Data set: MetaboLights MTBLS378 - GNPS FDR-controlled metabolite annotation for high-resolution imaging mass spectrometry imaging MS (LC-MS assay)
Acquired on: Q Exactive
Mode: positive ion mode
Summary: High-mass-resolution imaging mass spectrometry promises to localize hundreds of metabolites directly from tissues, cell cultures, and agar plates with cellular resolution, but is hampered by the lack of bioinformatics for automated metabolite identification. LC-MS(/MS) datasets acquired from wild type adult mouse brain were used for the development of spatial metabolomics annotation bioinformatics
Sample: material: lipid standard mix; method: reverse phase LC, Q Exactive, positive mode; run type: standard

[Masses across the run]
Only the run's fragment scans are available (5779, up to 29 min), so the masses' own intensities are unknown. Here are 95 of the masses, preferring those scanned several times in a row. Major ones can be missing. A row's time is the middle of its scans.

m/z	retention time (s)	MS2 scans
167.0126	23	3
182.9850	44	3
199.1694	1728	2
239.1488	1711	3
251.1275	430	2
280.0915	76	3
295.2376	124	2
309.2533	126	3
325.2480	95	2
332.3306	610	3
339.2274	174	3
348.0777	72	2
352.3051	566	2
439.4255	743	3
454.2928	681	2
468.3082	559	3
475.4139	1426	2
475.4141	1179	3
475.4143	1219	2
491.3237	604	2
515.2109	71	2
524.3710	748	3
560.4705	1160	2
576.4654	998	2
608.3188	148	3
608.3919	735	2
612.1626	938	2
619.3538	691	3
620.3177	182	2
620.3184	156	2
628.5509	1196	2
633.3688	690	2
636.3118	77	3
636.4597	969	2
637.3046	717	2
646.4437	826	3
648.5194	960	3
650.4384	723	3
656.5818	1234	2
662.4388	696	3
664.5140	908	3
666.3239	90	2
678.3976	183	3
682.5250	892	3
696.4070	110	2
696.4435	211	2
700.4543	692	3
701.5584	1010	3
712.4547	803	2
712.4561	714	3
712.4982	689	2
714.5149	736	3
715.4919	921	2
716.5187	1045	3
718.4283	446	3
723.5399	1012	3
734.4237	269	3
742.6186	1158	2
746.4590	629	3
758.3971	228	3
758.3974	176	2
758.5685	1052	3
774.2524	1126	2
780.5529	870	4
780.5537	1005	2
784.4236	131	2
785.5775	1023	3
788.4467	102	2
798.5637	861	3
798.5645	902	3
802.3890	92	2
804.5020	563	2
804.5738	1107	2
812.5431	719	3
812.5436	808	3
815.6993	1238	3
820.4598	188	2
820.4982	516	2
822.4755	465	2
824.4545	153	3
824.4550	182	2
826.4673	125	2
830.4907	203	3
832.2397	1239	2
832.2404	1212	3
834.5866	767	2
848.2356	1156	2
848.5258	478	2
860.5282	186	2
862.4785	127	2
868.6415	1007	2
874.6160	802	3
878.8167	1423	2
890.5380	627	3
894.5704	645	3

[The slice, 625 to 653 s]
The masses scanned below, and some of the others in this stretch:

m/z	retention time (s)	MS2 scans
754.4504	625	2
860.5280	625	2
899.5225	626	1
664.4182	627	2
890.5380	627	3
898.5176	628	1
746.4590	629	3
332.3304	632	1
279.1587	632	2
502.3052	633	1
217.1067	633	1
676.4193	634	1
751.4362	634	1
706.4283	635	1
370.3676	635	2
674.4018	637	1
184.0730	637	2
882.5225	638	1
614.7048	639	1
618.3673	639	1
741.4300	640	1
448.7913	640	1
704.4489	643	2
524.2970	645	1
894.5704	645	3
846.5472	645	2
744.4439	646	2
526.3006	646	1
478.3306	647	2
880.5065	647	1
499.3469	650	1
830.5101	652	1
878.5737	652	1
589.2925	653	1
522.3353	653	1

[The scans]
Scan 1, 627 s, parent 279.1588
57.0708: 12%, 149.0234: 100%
[M+H]+ of C16H22O4; a weak lead is Diisobutyl phthalate, CC(C)COC(=O)c1ccccc1C(=O)OCC(C)C or something close to it. Confidence 0.52.

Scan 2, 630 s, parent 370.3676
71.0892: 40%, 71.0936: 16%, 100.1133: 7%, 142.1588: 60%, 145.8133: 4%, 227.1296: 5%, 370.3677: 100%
C23H48NO2+; most likely C23H47NO2 as [M+H]+. No structure assigned. This scan alone may not settle the call. Confidence 0.92.
Possible structures for C23H47NO2 [M+H]+ (probability): CCCCCCCCCCCCOC(=O)CCN(CCCC)CCCC (in silico): 13%; not listed: 87%

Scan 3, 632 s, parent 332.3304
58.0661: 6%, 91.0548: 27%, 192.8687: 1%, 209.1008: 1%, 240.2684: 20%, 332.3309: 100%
Benzyl-dimethyl-tetradecylammonium, CCCCCCCCCCCCCC[N+](C)(C)Cc1ccccc1 or a close isomer (C23H42N, [M]+). Confidence 0.96.

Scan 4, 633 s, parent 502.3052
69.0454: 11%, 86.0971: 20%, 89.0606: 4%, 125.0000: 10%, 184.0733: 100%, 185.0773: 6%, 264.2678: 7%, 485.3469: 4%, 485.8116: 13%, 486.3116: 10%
Low-mass fragments fit 86.0971 C5H12N+, 69.0454 C3H5N2+. No confident formula. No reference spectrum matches.

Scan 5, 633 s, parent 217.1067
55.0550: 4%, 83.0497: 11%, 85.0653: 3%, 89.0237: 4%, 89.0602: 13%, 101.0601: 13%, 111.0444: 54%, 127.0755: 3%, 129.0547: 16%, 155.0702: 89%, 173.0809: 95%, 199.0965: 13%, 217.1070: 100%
Neutral losses: H2O to 199.0965. Fragment formulas: 199.0965 C10H15O4+, 173.0809 C8H13O4+, 155.0702 C8H11O3+, 129.0547 C6H9O3+, 111.0444 C6H7O2+, 89.0602 C4H9O2+. [M+H]+ of C10H16O5; best candidate, uncertain: Lactone G (AA-DEG), O=C1CCCCC(=O)OCCOCCO1. Confidence 0.62.
Possible structures for C10H16O5 [M+H]+ (probability): Lactone G (AA-DEG), O=C1CCCCC(=O)OCCOCCO1: 62%; not listed: 38%

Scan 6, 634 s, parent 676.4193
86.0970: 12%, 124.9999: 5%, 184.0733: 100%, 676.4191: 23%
Tentatively the lipid PC 26:3;O2 (C34H62NO10P, [M+H]+). Confidence 0.66.

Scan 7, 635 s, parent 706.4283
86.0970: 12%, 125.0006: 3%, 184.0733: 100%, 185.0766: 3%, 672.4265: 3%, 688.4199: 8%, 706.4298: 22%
Peaks explained: 688.4199 C35H63NO10P+, 86.0970 C5H12N+. Best ion formula, uncertain: C35H65NO11P+.

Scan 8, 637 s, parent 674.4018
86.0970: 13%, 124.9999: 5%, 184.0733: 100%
C34H61NO10P+; most likely C34H60NO10P as [M+H]+. No structure assigned. Confidence 0.72. Class: Glycerophospholipids.

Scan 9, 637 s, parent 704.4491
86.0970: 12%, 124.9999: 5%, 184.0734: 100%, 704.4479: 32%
Tentatively the lipid PC 28:3;O2 (C36H66NO10P, [M+H]+). Confidence 0.66.

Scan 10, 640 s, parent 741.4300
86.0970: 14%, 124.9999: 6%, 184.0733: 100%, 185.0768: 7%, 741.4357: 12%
[M+H]+ of C35H61N6O9P; probably CCCCCCCCCCCCCC=CC(O)C(COP(=O)([O-])OCC[N+](C)(C)C)NC(=O)CCCCCNc1ccc([N+](=O)[O-])c2nonc12 or a near isomer. Confidence 0.70.

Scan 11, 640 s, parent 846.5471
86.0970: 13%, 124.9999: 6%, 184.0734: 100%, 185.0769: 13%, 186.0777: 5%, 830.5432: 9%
Tentatively the lipid PC 36:4;O4 (C44H80NO12P, [M+H]+). Confidence 0.50.

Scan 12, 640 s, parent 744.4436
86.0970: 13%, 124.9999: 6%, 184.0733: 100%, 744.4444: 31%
Low-mass fragments fit 86.0970 C5H12N+. Candidate ion formulas, none certain: C38H67NO11P+ 0.23. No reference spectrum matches.

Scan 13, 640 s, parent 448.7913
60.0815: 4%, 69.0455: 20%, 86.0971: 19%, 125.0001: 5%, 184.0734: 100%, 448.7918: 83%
Low-mass fragments fit 86.0971 C5H12N+, 69.0455 C3H5N2+. No confident formula. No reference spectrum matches.

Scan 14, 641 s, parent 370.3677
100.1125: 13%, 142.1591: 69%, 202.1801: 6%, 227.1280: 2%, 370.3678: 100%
Assigned ions: 202.1801 C11H24NO2+, 142.1591 C9H20N+, 100.1125 C6H14N+. C23H48NO2+; most likely C23H47NO2 as [M+H]+. No structure assigned. Confidence 0.99.
Possible structures for C23H47NO2 [M+H]+ (probability): CCCCCCCCCCCCOC(=O)CCN(CCCC)CCCC (in silico): 15%; not listed: 85%

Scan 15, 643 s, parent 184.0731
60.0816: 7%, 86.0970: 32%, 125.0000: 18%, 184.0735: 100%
Neutral losses: H3PO4 to 86.0970. Assigned ions: 86.0970 C5H12N+, 60.0816 C3H10N+. Ion formula C5H15NO4P+; adduct and structure open. Confidence 1.00.
Possible structures for C5H14NO4P [M]+ (probability): Phosphocholine, C[N+](C)(C)CCOP(=O)([O-])O: 48%; not listed: 52%

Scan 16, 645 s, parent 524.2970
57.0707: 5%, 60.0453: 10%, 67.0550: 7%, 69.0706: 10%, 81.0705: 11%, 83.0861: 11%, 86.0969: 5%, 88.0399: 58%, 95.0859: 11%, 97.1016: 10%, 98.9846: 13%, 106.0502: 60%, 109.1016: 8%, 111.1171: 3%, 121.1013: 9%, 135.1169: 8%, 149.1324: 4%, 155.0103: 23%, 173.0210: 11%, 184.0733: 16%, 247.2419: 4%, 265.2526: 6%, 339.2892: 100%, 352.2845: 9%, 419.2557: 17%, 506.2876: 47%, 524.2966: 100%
Neutral losses: H2O to 506.2876. Low-mass fragments fit 106.0502 C3H8NO3+, 95.0859 C7H11+, 88.0399 C3H6NO2+, 83.0861 C6H11+, 81.0705 C6H9+. No confident formula. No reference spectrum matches.

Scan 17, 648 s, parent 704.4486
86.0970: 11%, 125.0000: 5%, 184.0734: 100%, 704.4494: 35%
Tentatively the lipid PC 28:3;O2 (C36H66NO10P, [M+H]+). Confidence 0.66.

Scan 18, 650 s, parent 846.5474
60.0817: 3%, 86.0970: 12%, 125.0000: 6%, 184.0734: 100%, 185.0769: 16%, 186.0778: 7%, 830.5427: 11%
Best ion formula, uncertain: C44H81NO12P+. Confidence 0.51.

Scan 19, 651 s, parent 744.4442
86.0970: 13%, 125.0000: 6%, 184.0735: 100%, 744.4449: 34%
Best ion formula, uncertain: C38H67NO11P+. This ion alone may not settle the call. Confidence 0.76.

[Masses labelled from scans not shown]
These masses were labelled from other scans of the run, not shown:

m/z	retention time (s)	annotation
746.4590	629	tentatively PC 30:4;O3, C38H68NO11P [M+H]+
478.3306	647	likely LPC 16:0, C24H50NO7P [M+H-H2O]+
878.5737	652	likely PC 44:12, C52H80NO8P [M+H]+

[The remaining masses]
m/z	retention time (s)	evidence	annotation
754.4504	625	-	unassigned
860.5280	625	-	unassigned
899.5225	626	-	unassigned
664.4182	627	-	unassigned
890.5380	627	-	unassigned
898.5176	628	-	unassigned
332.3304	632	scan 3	Benzyl-dimethyl-tetradecylammonium or an isomer, C23H42N [M]+, usually a lab contaminant
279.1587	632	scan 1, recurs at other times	tentatively Diisobutyl phthalate or an isomer, C16H22O4 [M+H]+, usually a lab contaminant (perhaps background, or a peak's tail)
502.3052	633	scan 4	unassigned
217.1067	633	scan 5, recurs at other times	tentatively Lactone G (AA-DEG), C10H16O5 [M+H]+, usually a lab contaminant (perhaps background, or a peak's tail)
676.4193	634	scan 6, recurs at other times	tentatively PC 26:3;O2, C34H62NO10P [M+H]+ (perhaps background, or a peak's tail)
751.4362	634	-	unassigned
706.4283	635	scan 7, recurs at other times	tentatively C35H65NO11P+ (perhaps background, or a peak's tail)
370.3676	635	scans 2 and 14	probably C23H47NO2 [M+H]+
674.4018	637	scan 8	probably C34H60NO10P [M+H]+
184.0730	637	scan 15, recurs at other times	C5H15NO4P+ (perhaps background, or a peak's tail)
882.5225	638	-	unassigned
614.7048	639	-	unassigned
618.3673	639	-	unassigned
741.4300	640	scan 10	likely CCCCCCCCCCCCCC=CC(O)C(COP(=O)([O-])OCC[N+](C)(C)C)NC(=O)CCCCCNc1ccc([N+](=O)[O-])c2nonc12 or an isomer, C35H61N6O9P [M+H]+
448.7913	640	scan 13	unassigned
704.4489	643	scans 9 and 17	tentatively PC 28:3;O2, C36H66NO10P [M+H]+
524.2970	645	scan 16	unassigned
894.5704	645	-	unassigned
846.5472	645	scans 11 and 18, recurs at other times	tentatively PC 36:4;O4, C44H80NO12P [M+H]+ (perhaps background, or a peak's tail)
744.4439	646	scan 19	tentatively C38H67NO11P+
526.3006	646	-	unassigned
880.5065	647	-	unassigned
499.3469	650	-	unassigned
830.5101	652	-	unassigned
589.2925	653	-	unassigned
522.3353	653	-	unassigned